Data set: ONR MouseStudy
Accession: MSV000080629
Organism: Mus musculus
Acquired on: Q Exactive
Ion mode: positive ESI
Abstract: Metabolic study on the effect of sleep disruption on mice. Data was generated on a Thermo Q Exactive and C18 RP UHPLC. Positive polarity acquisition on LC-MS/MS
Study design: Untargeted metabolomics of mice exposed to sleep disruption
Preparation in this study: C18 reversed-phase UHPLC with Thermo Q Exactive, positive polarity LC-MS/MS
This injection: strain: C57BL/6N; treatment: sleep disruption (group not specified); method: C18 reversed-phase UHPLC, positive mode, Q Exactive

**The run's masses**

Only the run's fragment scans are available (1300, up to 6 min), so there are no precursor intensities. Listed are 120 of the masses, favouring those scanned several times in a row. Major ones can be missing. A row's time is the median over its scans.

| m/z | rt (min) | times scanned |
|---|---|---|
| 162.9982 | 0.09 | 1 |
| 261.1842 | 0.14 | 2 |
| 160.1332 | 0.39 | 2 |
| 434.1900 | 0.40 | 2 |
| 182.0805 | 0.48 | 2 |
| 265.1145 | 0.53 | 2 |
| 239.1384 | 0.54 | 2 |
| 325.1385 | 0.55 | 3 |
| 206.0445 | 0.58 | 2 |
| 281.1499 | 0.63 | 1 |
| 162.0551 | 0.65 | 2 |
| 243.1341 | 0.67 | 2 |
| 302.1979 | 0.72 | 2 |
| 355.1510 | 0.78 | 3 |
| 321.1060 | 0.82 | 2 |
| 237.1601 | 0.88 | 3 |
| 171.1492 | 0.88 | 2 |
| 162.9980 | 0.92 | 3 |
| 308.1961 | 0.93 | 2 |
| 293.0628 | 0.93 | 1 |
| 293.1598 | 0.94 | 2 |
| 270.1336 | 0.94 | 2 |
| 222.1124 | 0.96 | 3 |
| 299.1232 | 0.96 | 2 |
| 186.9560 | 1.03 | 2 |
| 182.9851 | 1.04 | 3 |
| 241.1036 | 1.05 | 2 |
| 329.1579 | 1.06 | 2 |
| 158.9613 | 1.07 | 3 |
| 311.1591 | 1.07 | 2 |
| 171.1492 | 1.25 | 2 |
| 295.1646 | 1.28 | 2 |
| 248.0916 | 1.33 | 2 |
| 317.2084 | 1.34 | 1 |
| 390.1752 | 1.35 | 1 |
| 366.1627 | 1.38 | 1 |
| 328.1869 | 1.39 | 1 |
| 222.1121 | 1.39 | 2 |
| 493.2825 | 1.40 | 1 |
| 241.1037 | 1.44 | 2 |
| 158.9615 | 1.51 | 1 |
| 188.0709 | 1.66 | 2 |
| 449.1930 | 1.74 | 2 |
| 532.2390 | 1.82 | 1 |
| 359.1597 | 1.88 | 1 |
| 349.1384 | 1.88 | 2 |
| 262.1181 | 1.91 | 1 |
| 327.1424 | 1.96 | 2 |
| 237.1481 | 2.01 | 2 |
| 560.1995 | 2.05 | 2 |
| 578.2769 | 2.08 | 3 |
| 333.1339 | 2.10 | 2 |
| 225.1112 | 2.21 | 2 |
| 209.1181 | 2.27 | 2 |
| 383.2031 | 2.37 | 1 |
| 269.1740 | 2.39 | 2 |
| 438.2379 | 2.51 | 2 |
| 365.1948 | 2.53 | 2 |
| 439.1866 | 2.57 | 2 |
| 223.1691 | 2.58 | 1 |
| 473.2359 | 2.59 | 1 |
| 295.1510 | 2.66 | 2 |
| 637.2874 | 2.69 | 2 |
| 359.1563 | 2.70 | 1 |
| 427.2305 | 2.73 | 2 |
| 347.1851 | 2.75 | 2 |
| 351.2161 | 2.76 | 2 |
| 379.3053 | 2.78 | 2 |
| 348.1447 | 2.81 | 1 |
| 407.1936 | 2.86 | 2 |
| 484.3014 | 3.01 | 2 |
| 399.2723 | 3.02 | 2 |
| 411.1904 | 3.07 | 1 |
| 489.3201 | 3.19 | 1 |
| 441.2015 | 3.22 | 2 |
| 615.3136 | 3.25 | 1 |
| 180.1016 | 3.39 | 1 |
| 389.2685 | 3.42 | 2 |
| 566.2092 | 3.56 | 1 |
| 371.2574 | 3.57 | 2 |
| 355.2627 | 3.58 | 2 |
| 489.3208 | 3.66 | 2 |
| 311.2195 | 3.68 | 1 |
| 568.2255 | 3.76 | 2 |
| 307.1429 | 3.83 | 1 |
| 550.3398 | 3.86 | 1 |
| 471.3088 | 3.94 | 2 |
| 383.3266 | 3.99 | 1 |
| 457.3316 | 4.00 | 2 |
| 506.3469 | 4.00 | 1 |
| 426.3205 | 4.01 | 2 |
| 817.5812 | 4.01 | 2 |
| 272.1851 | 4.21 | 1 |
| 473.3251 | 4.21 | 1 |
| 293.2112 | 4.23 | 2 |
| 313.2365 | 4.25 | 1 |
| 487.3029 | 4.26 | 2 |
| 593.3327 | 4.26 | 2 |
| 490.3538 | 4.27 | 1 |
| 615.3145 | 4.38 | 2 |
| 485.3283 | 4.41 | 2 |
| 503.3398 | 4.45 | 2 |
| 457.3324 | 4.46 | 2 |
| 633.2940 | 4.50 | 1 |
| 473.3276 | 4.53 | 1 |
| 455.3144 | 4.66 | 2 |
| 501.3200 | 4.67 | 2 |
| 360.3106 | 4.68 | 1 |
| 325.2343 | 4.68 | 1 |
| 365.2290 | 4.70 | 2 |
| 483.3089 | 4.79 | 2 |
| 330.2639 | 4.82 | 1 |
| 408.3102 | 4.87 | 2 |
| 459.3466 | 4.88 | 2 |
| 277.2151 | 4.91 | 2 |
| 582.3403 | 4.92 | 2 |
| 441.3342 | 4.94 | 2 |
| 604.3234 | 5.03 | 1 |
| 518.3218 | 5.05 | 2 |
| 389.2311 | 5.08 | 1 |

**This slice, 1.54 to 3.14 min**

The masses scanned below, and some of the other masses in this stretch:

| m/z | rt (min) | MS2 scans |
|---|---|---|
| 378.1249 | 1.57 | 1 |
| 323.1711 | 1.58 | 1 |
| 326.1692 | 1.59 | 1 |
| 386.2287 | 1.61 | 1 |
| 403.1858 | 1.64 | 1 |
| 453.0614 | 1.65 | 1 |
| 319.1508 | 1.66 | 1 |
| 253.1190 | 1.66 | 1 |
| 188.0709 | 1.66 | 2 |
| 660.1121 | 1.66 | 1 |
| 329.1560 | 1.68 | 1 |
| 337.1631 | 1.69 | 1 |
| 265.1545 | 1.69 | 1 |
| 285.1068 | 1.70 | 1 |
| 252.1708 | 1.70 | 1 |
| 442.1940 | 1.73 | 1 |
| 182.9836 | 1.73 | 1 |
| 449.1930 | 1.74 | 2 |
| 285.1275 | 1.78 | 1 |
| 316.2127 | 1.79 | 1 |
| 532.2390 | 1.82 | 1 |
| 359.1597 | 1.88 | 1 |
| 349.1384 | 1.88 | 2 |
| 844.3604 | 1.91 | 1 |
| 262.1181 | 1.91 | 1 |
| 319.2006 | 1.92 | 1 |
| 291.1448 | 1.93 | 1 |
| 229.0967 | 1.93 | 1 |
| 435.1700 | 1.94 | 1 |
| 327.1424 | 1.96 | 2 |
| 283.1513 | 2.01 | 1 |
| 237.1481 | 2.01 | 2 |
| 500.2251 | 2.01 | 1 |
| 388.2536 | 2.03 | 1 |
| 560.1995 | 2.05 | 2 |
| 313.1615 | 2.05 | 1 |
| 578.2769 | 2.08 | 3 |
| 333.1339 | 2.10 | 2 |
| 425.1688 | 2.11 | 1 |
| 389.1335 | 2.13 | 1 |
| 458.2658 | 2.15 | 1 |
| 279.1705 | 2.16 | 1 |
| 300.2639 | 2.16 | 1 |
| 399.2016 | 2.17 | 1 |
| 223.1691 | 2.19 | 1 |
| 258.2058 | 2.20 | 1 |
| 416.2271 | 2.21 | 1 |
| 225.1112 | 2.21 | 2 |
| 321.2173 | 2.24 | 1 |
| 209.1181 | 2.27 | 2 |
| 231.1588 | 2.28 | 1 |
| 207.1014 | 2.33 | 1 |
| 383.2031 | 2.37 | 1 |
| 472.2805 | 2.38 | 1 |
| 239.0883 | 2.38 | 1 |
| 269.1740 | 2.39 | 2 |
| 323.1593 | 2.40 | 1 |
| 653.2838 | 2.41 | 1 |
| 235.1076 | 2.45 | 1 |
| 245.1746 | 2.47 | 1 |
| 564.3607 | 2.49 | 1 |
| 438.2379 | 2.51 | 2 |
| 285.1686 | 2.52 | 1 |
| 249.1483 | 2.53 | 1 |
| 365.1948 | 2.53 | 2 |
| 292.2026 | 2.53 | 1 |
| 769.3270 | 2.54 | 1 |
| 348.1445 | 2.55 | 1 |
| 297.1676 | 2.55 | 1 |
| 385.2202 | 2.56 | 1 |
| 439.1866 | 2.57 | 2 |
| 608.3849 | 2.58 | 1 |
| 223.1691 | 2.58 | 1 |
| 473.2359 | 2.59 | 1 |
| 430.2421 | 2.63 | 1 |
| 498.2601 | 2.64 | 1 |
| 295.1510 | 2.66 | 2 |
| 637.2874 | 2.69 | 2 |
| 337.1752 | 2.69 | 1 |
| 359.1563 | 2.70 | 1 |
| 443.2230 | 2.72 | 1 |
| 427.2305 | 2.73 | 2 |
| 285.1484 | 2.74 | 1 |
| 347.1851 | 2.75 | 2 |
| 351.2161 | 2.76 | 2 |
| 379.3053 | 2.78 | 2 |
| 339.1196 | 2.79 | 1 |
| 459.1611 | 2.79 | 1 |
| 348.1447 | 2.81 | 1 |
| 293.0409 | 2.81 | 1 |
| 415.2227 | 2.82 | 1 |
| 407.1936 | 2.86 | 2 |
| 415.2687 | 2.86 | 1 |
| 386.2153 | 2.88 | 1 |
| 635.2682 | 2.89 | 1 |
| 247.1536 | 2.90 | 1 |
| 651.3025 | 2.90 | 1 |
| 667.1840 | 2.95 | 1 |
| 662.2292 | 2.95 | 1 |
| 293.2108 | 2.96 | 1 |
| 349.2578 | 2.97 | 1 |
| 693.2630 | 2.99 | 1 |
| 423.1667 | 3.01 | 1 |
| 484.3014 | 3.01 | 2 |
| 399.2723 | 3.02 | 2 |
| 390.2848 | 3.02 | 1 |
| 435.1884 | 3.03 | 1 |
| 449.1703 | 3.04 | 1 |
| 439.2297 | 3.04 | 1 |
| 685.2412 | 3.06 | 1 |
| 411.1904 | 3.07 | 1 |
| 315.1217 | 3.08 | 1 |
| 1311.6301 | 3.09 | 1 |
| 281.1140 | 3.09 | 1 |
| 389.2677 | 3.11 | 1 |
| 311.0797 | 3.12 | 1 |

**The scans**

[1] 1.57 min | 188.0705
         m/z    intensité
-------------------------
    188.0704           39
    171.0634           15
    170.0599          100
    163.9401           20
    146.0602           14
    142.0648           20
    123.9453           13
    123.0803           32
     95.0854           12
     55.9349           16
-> Ion formula C11H10NO2+; adduct and structure open.

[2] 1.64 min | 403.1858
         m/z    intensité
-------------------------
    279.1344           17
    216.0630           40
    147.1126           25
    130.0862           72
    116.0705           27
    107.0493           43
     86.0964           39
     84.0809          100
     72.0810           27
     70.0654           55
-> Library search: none. Tentative formulas, best first: C21H27N2O6+, score 0.82. If right, neutral C21H26N2O6, [M+H]+. Assuming C21H27N2O6+: fragment formulas: 279.1344 C14H19N2O4+, 147.1126 C6H15N2O2+, 130.0862 C6H12NO2+, 116.0705 C5H10NO2+, 107.0493 C7H7O+, 86.0964 C5H12N+, 84.0809 C5H10N+, 72.0810 C4H10N+, 70.0654 C4H8N+.

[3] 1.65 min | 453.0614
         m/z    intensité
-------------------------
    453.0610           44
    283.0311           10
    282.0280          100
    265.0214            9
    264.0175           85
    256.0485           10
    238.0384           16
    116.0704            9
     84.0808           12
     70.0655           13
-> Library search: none. Tentative formulas, best first: C18H17N2O10S+, score 0.19. Small ions: 116.0704 C5H10NO2+, 84.0808 C5H10N+, 70.0655 C4H8N+.

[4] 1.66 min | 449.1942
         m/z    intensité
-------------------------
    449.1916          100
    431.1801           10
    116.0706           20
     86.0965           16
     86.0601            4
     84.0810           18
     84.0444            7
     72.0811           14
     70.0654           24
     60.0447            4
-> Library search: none. No confident formula. Small ions: 116.0706 C5H10NO2+, 86.0965 C5H12N+, 86.0601 C4H8NO+, 84.0810 C5H10N+, 84.0444 C4H6NO+, 72.0811 C4H10N+, 70.0654 C4H8N+, 60.0447 C2H6NO+. Commonly read as 86.0965 (leucine or isoleucine immonium), 84.0810 (lysine or pipecolate immonium), 84.0444 (glutamate or glutamine fragment), though other structures fit.

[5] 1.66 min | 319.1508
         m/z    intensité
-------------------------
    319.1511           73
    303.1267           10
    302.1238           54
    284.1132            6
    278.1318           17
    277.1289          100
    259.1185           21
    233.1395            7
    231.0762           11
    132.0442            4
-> Ion formula probably C14H19N6O3+.
Peak assignments:
  319.1511: C14H19N6O3+ (precursor)
  302.1238: C14H16N5O3+
  284.1132: C14H14N5O2+
  277.1289: C13H17N4O3+
  259.1185: C13H15N4O2+
  233.1395: C12H17N4O+
  231.0762: C12H11N2O3+

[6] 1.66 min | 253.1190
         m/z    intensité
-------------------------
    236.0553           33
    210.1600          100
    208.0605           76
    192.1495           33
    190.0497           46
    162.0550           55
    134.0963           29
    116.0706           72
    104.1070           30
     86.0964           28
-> Ion formula C12H17N2O4+; adduct and structure open.
Peak assignments:
  208.0605: C10H10NO4+
  190.0497: C10H8NO3+
  162.0550: C9H8NO2+
  134.0963: C9H12N+
  116.0706: C5H10NO2+
  86.0964: C5H12N+

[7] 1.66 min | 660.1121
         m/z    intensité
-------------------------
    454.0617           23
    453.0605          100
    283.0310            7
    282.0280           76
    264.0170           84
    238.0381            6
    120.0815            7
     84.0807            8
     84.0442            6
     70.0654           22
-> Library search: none. No confident formula. Small ions: 120.0815 C8H10N+, 84.0807 C5H10N+, 84.0442 C4H6NO+, 70.0654 C4H8N+. Commonly read as 70.0654 (proline immonium), though other structures fit.

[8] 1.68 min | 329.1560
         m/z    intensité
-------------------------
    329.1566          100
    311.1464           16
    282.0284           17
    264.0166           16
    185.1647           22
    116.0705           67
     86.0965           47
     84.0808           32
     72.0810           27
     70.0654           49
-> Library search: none. No confident formula. Mass differences fit H2O to 311.1464. Small ions: 116.0705 C5H10NO2+, 86.0965 C5H12N+, 84.0808 C5H10N+, 72.0810 C4H10N+, 70.0654 C4H8N+. Commonly read as 86.0965 (leucine or isoleucine immonium), 84.0808 (lysine or pipecolate immonium), 70.0654 (proline immonium), though other structures fit.

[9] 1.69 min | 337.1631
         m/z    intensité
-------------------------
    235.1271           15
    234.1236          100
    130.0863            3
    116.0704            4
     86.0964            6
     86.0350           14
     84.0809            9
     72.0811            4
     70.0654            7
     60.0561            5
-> Reads as metal adduct ion.

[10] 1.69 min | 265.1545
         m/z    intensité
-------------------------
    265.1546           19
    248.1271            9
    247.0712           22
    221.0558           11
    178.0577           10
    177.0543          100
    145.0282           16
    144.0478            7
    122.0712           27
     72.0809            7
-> Likely Feruloylputrescine, COc1cc(C=CC(=O)NCCCCN)ccc1O (C14H20N2O3, [M+H]+). Class: Cinnamic acids and derivatives.
Ranked candidates for C14H20N2O3 [M+H]+:
  90% Feruloylputrescine, COc1cc(C=CC(=O)NCCCCN)ccc1O
  10% other
Peak assignments:
  265.1546: C14H21N2O3+ (precursor)
  248.1271: C14H18NO3+
  177.0543: C10H9O3+ feruloyl acylium
  145.0282: C9H5O2+
  72.0809: C4H10N+ (piece *CCCCN)

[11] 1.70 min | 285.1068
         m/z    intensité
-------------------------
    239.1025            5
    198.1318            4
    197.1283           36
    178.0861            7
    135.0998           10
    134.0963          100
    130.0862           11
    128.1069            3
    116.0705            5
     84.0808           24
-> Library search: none. Tentative formulas, best first: C12H17N2O6+, score 0.78. If right, neutral C12H16N2O6, [M+H]+. Assuming C12H17N2O6+: assigned ions: 239.1025 C11H15N2O4+, 197.1283 C10H17N2O2+, 178.0861 C10H12NO2+, 134.0963 C9H12N+, 130.0862 C6H12NO2+, 116.0705 C5H10NO2+, 84.0808 C5H10N+.

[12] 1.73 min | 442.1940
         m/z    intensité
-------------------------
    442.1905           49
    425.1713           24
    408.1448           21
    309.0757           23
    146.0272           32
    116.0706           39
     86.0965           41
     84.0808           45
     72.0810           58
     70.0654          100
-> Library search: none. No confident formula. Small ions: 116.0706 C5H10NO2+, 86.0965 C5H12N+, 84.0808 C5H10N+, 72.0810 C4H10N+, 70.0654 C4H8N+. Commonly read as 86.0965 (leucine or isoleucine immonium), 84.0808 (lysine or pipecolate immonium), 70.0654 (proline immonium), though other structures fit.

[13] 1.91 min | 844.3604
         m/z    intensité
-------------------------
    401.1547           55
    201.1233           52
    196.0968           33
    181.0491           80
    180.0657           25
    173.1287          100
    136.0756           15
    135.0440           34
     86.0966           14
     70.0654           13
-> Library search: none. No confident formula. Small ions: 86.0966 C5H12N+, 70.0654 C4H8N+.

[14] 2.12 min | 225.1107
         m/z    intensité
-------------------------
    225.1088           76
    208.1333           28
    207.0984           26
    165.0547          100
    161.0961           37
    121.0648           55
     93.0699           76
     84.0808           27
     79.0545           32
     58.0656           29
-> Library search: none. No confident formula. Mass differences fit C5H8O4 to 93.0699. Small ions: 121.0648 C8H9O+, 93.0699 C7H9+, 84.0808 C5H10N+, 79.0545 C6H7+, 58.0656 C3H8N+. Commonly read as 84.0808 (lysine or pipecolate immonium), though other structures fit.

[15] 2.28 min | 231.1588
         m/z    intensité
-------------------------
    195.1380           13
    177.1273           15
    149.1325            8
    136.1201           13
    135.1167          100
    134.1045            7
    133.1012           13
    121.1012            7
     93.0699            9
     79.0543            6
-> C12H23O4+; most likely C12H22O4 as [M+H]+. No structure assigned.
Peak assignments:
  195.1380: C12H19O2+
  177.1273: C12H17O+
  149.1325: C11H17+
  135.1167: C10H15+
  133.1012: C10H13+
  121.1012: C9H13+
  93.0699: C7H9+
  79.0543: C6H7+

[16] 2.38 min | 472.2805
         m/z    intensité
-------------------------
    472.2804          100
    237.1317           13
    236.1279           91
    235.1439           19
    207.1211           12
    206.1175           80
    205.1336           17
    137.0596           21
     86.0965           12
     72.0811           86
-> C26H38N3O5+; most likely C26H37N3O5 as [M+H]+. No structure assigned.
Ranked candidates for C26H37N3O5 [M+H]+:
  12% COc1cc(CCC(=O)NCCCN(CCCCN)C(=O)CCc2ccc(O)cc2)ccc1O (in silico)
  5% COc1cc(CCC(=O)N(CCCCN)CCCNC(=O)CCc2ccc(O)cc2)ccc1O (in silico)
  83% other
Peak assignments:
  472.2804: C26H38N3O5+ (precursor)
  236.1279: C13H18NO3+
  235.1439: C13H19N2O2+
  206.1175: C12H16NO2+
  205.1336: C12H17N2O+
  137.0596: C8H9O2+
  86.0965: C5H12N+
  72.0811: C4H10N+

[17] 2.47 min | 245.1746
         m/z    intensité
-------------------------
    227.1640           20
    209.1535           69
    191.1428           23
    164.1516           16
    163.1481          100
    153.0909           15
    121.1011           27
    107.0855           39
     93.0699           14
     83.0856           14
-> C13H25O4+; most likely C13H24O4 as [M+H]+. No structure assigned.
Peak assignments:
  227.1640: C13H23O3+
  209.1535: C13H21O2+
  191.1428: C13H19O+
  163.1481: C12H19+
  121.1011: C9H13+
  107.0855: C8H11+
  93.0699: C7H9+
  83.0856: C6H11+

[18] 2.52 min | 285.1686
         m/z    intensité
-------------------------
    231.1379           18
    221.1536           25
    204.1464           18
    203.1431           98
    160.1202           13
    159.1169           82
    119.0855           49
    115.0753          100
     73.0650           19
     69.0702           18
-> Ion formula C15H25O5+; adduct and structure open.
Peak assignments:
  231.1379: C15H19O2+
  221.1536: C14H21O2+
  203.1431: C14H19O+
  159.1169: C12H15+
  119.0855: C9H11+
  115.0753: C6H11O2+
  73.0650: C4H9O+
  69.0702: C5H9+

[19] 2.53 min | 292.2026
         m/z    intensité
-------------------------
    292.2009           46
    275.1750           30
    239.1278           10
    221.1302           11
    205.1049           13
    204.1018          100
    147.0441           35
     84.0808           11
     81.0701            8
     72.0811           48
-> C16H26N3O2+; most likely C16H25N3O2 as [M+H]+. No structure assigned.
Ranked candidates for C16H25N3O2 [M+H]+:
  12% NCCCCNCCCNC(=O)C=Cc1ccc(O)cc1 (in silico)
  5% p-Coumaroyl spermidine, NCCCNCCCCNC(=O)C=Cc1ccc(O)cc1
  5% NCCCCNCCCNC(=O)C=Cc1cccc(O)c1 (in silico)
  5% NCCCNCCCCNC(=O)C=Cc1cccc(O)c1
  73% other
Peak assignments:
  292.2009: C16H26N3O2+ (precursor)
  275.1750: C16H23N2O2+
  204.1018: C12H14NO2+
  147.0441: C9H7O2+
  84.0808: C5H10N+
  81.0701: C6H9+
  72.0811: C4H10N+

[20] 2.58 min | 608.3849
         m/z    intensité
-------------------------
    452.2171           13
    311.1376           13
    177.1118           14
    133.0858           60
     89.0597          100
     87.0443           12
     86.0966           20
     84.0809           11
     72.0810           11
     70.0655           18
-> Ion formula probably C26H58NO14+.
Peak assignments:
  311.1376: C15H21NO6+•
  177.1118: C8H17O4+
  133.0858: C6H13O3+
  89.0597: C4H9O2+
  87.0443: C4H7O2+

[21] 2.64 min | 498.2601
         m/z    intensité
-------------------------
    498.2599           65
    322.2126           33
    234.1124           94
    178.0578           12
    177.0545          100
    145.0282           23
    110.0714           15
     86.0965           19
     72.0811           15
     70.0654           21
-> C27H36N3O6+; most likely C27H35N3O6 as [M+H]+. No structure assigned.
Ranked candidates for C27H35N3O6 [M+H]+:
  29% COc1cc(C=CC(=O)NCCCN(CCCCN)C(=O)C=Cc2ccc(O)c(OC)c2)ccc1O
  17% Di-feruloyl-spermidine, COc1cc(C=CC(=O)NCCCCNCCCNC(=O)C=Cc2ccc(O)c(OC)c2)ccc1O
  5% COc1cc(C=CC(=O)NCCCCN(CCCN)C(=O)C=Cc2ccc(O)c(OC)c2)ccc1O
  49% other
Peak assignments:
  498.2599: C27H36N3O6+ (precursor)
  322.2126: C17H28N3O3+
  234.1124: C13H16NO3+
  177.0545: C10H9O3+
  145.0282: C9H5O2+
  110.0714: C5H8N3+
  86.0965: C5H12N+
  72.0811: C4H10N+
  70.0654: C4H8N+

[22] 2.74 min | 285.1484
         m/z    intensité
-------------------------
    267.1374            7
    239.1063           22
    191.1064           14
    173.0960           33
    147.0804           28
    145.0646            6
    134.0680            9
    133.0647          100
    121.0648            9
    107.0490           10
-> Ion formula C18H21O3+; adduct and structure open.
Peak assignments:
  267.1374: C18H19O2+
  239.1063: C16H15O2+
  191.1064: C12H15O2+
  173.0960: C12H13O+
  147.0804: C10H11O+
  145.0646: C10H9O+
  133.0647: C9H9O+
  121.0648: C8H9O+
  107.0490: C7H7O+

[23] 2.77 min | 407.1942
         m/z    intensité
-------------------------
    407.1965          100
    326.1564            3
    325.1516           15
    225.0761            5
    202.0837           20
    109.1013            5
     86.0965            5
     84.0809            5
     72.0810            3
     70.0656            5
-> C22H28N2NaO4+; most likely C22H28N2O4 as [M+Na]+. No structure assigned. This ion alone may not settle the call.
Peak assignments:
  407.1965: C22H28N2NaO4+ (precursor)
  325.1516: C17H22N2NaO3+
  225.0761: C12H12NNaO2+•
  202.0837: C10H13NNaO2+
  109.1013: C8H13+
  86.0965: C5H12N+
  84.0809: C5H10N+
  72.0810: C4H10N+
  70.0656: C4H8N+

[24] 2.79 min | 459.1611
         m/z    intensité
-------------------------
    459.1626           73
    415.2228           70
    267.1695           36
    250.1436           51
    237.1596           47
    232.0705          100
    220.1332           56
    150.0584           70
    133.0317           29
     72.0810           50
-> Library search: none. No confident formula. Small ions: 72.0810 C4H10N+.

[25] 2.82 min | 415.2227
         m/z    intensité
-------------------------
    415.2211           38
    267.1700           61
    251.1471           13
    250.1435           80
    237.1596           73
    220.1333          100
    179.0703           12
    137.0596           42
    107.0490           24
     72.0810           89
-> C23H31N2O5+; most likely C23H30N2O5 as [M+H]+. No structure assigned. Class: Phenols.
Ranked candidates for C23H30N2O5 [M+H]+:
  21% COc1cc(CCC(=O)NCCCCNC(=O)CCc2ccc(O)cc2)ccc1O (in silico)
  79% other
Peak assignments:
  415.2211: C23H31N2O5+ (precursor)
  267.1700: C14H23N2O3+
  250.1435: C14H20NO3+
  237.1596: C13H21N2O2+
  220.1333: C13H18NO2+
  179.0703: C10H11O3+
  137.0596: C8H9O2+
  107.0490: C7H7O+
  72.0810: C4H10N+

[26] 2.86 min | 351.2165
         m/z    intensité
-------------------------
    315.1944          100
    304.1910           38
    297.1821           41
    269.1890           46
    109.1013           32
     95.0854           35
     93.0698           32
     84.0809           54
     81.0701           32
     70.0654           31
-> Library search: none. No confident formula. Mass differences fit 2 H2O to 315.1944. Small ions: 109.1013 C8H13+, 95.0854 C7H11+, 93.0698 C7H9+, 84.0809 C5H10N+, 81.0701 C6H9+, 70.0654 C4H8N+. Commonly read as 84.0809 (lysine or pipecolate immonium), 70.0654 (proline immonium), though other structures fit.

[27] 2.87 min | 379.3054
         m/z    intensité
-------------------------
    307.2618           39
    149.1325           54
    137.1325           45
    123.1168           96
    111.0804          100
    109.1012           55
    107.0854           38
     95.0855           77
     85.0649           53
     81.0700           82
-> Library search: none. No confident formula. Small ions: 149.1325 C11H17+, 137.1325 C10H17+, 123.1168 C9H15+, 109.1012 C8H13+, 107.0854 C8H11+, 95.0855 C7H11+, 85.0649 C5H9O+, 81.0700 C6H9+.

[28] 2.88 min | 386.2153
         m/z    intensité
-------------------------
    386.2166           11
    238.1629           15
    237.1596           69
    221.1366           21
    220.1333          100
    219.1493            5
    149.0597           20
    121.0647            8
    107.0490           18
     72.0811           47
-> Ion formula probably C22H29N2O4+. The selected precursor is its M+1 isotope peak.

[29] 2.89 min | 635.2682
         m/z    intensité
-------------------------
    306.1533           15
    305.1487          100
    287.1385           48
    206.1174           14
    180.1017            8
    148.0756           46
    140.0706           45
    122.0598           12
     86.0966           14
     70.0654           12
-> C33H39N4O9+; most likely C33H38N4O9 as [M+H]+. No structure assigned.
Peak assignments:
  305.1487: C16H21N2O4+
  287.1385: C16H19N2O3+
  206.1174: C12H16NO2+
  180.1017: C10H14NO2+
  148.0756: C9H10NO+
  140.0706: C7H10NO2+
  122.0598: C7H8NO+
  86.0966: C5H12N+
  70.0654: C4H8N+

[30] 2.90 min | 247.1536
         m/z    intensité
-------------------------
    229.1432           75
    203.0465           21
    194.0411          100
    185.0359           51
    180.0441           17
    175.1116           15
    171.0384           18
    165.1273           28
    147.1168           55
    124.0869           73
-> C12H23O5+; most likely C12H22O5 as [M+H]+. No structure assigned.

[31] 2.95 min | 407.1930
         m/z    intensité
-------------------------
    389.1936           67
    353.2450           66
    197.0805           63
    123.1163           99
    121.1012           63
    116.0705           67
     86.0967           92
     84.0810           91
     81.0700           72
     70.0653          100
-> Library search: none. No confident formula. Small ions: 123.1163 C9H15+, 121.1012 C9H13+, 116.0705 C5H10NO2+, 86.0967 C5H12N+, 84.0810 C5H10N+, 81.0700 C6H9+, 70.0653 C4H8N+. Commonly read as 86.0967 (leucine or isoleucine immonium), 84.0810 (lysine or pipecolate immonium), 70.0653 (proline immonium), though other structures fit.

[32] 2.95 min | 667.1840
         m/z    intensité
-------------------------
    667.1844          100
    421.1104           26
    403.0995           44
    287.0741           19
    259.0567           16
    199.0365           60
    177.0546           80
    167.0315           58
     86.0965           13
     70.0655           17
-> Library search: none. No confident formula. Small ions: 86.0965 C5H12N+, 70.0655 C4H8N+. Commonly read as 86.0965 (leucine or isoleucine immonium), 70.0655 (proline immonium), though other structures fit.

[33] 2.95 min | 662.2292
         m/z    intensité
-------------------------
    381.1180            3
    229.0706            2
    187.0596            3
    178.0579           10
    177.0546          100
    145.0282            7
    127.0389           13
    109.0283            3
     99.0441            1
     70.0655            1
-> C28H40NO17+; most likely C28H36O17 as [M+NH4]+. No structure assigned. Class: Carboxylic acids and derivatives.
Peak assignments:
  177.0546: C10H9O3+
  145.0282: C9H5O2+
  127.0389: C6H7O3+

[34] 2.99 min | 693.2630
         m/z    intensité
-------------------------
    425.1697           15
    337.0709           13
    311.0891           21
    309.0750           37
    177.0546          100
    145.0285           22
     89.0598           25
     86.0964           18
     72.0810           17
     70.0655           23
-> The ion is best explained as C29H46N2O15P+.
Peak assignments:
  425.1697: C16H30N2O9P+
  311.0891: C11H20O8P+
  177.0546: C10H9O3+
  145.0285: C9H5O2+
  89.0598: C4H9O2+
  86.0964: C5H12N+
  72.0810: C4H10N+
  70.0655: C4H8N+

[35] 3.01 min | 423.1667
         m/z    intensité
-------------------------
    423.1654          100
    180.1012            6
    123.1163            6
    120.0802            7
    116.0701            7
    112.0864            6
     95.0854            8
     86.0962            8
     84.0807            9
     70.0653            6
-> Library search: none. No confident formula. Small ions: 123.1163 C9H15+, 120.0802 C8H10N+, 116.0701 C5H10NO2+, 112.0864 C5H10N3+, 95.0854 C7H11+, 86.0962 C5H12N+, 84.0807 C5H10N+, 70.0653 C4H8N+. Commonly read as 120.0802 (phenylalanine immonium), 86.0962 (leucine or isoleucine immonium), 84.0807 (lysine or pipecolate immonium), though other structures fit.

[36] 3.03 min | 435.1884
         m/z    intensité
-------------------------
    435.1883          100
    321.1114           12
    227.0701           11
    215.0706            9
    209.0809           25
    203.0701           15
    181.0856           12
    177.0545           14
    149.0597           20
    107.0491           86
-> Ion formula probably C23H28N2NaO5+. This ion alone may not settle the call.
Peak assignments:
  435.1883: C23H28N2NaO5+ (precursor)
  227.0701: C14H11O3+
  215.0706: C13H11O3+
  209.0809: C11H13O4+
  203.0701: C12H11O3+
  181.0856: C10H13O3+
  177.0545: C10H9O3+
  149.0597: C9H9O2+
  107.0491: C7H7O+

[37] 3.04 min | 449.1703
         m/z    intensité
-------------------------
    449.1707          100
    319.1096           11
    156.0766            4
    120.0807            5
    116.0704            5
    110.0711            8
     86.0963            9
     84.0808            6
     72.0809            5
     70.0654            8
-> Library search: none. Tentative formulas, best first: C17H29N4O8S+, score 0.13. Small ions: 156.0766 C6H10N3O2+, 120.0807 C8H10N+, 116.0704 C5H10NO2+, 110.0711 C5H8N3+, 86.0963 C5H12N+, 84.0808 C5H10N+, 72.0809 C4H10N+, 70.0654 C4H8N+. Commonly read as 120.0807 (phenylalanine immonium), 110.0711 (histidine immonium), 86.0963 (leucine or isoleucine immonium), though other structures fit.

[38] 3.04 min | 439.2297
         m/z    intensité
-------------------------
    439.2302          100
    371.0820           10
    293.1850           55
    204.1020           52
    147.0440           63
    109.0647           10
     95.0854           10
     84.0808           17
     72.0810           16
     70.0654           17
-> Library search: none. No confident formula. Small ions: 95.0854 C7H11+, 84.0808 C5H10N+, 72.0810 C4H10N+, 70.0654 C4H8N+. Commonly read as 84.0808 (lysine or pipecolate immonium), 70.0654 (proline immonium), though other structures fit.

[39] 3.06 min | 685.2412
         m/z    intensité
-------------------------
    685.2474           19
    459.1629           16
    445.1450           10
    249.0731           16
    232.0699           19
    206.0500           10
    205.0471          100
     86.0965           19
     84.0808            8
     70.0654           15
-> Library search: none. No confident formula. Small ions: 86.0965 C5H12N+, 84.0808 C5H10N+, 70.0654 C4H8N+. Commonly read as 86.0965 (leucine or isoleucine immonium), though other structures fit.

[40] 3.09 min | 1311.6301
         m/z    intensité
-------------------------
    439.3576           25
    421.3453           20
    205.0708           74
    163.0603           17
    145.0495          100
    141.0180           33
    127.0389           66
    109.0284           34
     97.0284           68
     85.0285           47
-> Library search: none. No confident formula. Small ions: 85.0285 C4H5O2+.

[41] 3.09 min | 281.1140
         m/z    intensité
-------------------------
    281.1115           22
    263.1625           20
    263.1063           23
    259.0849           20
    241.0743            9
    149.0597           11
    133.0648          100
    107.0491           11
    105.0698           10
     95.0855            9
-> C16H18NaO3+; most likely C16H18O3 as [M+Na]+. No structure assigned. A better scan would help confirm this.
Peak assignments:
  281.1115: C16H18NaO3+ (precursor)
  149.0597: C9H9O2+
  133.0648: C9H9O+
  107.0491: C7H7O+
  105.0698: C8H9+
  95.0855: C7H11+

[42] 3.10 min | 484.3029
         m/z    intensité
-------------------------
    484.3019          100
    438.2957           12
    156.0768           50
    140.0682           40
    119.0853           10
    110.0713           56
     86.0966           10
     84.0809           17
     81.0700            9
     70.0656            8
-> C24H42N3O7+; most likely C24H41N3O7 as [M+H]+. No structure assigned. Class: Carboxylic acids and derivatives. A better scan would help confirm this.
Peak assignments:
  484.3019: C24H42N3O7+ (precursor)
  438.2957: C23H40N3O5+
  156.0768: C6H10N3O2+
  119.0853: C9H11+
  110.0713: C5H8N3+
  86.0966: C5H12N+
  84.0809: C5H10N+
  81.0700: C6H9+
  70.0656: C4H8N+

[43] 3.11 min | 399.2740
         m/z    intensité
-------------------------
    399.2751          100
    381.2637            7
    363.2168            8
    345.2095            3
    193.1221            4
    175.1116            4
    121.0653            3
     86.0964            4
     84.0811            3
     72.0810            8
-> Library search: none. No confident formula. Mass differences fit H2O to 381.2637. Small ions: 121.0653 C8H9O+, 86.0964 C5H12N+, 84.0811 C5H10N+, 72.0810 C4H10N+. Commonly read as 86.0964 (leucine or isoleucine immonium), 84.0811 (lysine or pipecolate immonium), though other structures fit.

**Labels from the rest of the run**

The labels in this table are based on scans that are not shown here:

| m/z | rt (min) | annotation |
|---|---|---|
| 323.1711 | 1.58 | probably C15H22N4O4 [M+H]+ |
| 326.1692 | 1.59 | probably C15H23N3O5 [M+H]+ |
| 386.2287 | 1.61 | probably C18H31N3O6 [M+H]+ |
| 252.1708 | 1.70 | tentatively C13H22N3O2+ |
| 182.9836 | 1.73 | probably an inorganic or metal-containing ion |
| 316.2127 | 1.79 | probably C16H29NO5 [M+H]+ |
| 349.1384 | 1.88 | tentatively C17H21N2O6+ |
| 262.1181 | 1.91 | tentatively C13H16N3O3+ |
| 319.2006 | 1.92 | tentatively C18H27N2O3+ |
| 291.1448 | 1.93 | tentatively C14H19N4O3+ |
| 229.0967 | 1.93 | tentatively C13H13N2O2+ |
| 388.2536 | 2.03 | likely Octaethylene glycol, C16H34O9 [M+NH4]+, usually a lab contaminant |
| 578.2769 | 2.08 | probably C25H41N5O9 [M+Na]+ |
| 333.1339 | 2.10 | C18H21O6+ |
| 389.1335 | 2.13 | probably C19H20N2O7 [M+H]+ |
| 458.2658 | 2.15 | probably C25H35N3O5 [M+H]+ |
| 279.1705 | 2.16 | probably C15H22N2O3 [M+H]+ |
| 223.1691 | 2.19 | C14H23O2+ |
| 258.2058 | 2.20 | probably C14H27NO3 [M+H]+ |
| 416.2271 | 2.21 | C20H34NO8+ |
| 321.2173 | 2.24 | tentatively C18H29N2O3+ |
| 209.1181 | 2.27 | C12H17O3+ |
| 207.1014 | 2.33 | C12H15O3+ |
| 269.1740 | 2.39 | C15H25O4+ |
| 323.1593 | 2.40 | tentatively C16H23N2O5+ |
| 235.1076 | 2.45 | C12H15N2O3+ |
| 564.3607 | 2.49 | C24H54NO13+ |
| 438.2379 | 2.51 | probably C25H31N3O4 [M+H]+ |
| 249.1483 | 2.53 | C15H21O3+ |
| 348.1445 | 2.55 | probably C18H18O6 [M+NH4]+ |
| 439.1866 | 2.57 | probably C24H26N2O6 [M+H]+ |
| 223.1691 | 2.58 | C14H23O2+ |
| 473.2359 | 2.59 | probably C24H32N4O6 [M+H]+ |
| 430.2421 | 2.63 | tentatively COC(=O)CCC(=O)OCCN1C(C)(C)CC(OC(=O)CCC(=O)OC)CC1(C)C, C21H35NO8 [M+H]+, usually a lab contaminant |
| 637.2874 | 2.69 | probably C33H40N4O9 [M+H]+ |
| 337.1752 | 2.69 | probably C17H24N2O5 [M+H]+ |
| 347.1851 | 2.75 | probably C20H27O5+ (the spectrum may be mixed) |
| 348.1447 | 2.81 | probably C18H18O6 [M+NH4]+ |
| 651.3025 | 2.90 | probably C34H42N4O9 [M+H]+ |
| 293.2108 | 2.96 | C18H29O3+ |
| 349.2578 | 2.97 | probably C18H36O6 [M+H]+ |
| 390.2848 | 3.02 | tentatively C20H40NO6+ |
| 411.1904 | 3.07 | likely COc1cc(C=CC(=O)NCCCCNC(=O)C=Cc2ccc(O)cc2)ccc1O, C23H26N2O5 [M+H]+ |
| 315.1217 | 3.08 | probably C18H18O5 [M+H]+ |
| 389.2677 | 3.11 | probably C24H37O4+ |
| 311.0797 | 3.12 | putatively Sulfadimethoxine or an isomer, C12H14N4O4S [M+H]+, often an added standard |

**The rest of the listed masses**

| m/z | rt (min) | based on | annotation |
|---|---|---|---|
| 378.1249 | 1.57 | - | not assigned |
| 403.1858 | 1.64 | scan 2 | not assigned |
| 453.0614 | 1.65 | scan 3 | not assigned |
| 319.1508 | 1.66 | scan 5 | tentatively C14H19N6O3+ |
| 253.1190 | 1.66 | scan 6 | C12H17N2O4+ |
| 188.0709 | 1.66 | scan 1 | probably C11H10NO2+ |
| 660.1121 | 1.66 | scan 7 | not assigned |
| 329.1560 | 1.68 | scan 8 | not assigned |
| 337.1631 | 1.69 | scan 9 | probably a metal adduct ion |
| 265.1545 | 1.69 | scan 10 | likely Feruloylputrescine, C14H20N2O3 [M+H]+ |
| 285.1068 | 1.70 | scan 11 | not assigned |
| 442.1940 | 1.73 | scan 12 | not assigned |
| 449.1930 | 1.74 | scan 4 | not assigned |
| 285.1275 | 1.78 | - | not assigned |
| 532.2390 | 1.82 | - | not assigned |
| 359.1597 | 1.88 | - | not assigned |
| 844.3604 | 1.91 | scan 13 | not assigned |
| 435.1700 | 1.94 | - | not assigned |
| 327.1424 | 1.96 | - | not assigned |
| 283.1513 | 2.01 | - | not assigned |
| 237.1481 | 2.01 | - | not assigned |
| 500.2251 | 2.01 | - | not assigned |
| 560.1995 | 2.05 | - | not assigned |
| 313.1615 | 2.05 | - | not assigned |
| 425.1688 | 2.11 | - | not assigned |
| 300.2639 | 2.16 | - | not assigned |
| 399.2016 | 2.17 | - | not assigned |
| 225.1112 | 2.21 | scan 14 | not assigned |
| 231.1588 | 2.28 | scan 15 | probably C12H22O4 [M+H]+ |
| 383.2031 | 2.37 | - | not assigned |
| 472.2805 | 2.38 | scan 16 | probably C26H37N3O5 [M+H]+ |
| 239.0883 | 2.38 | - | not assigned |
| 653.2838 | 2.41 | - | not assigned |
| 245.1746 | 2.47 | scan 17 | probably C13H24O4 [M+H]+ |
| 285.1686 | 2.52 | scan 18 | C15H25O5+ |
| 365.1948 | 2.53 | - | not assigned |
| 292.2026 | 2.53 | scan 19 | probably C16H25N3O2 [M+H]+ |
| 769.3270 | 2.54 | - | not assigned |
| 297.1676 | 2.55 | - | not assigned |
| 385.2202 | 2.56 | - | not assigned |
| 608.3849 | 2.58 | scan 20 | tentatively C26H58NO14+ |
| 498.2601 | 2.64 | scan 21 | probably C27H35N3O6 [M+H]+ |
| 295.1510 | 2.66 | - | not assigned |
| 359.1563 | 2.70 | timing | probably [M+Na]+ of the molecule that gives 337.1752 (C17H24N2O5) |
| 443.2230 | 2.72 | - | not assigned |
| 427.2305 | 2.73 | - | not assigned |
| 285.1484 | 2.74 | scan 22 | C18H21O3+ |
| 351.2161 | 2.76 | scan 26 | not assigned |
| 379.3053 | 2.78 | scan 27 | not assigned |
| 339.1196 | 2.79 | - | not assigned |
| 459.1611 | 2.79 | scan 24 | not assigned |
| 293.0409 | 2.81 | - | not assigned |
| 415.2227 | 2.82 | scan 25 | probably C23H30N2O5 [M+H]+ |
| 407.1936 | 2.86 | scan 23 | probably C22H28N2O4 [M+Na]+ |
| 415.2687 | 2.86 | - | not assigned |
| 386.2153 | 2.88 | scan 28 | perhaps an isotope peak of C22H29N2O4+ |
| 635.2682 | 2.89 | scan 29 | probably C33H38N4O9 [M+H]+ |
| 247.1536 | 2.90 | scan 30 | probably C12H22O5 [M+H]+ |
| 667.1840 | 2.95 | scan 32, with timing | probably [M+Na]+ of the molecule that gives 662.2292 (C28H36O17) |
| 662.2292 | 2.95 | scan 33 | probably C28H36O17 [M+NH4]+ |
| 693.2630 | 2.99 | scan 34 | C29H46N2O15P+ |
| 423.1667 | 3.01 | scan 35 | not assigned |
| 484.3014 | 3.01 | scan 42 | probably C24H41N3O7 [M+H]+ |
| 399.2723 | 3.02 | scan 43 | not assigned |
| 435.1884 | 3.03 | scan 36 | tentatively C23H28N2NaO5+ |
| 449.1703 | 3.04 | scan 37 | not assigned |
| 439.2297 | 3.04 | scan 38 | not assigned |
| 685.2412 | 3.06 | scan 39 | not assigned |
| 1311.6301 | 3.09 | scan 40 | not assigned |
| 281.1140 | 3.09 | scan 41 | probably C16H18O3 [M+Na]+ |

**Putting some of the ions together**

- At 2.69 min, 2 masses probably come from one molecule, C17H24N2O5: 337.1752 [M+H]+ and 359.1563 [M+Na]+.
- At 2.95 min, 2 masses probably come from one molecule, C28H36O17: 662.2292 [M+NH4]+ and 667.1840 [M+Na]+.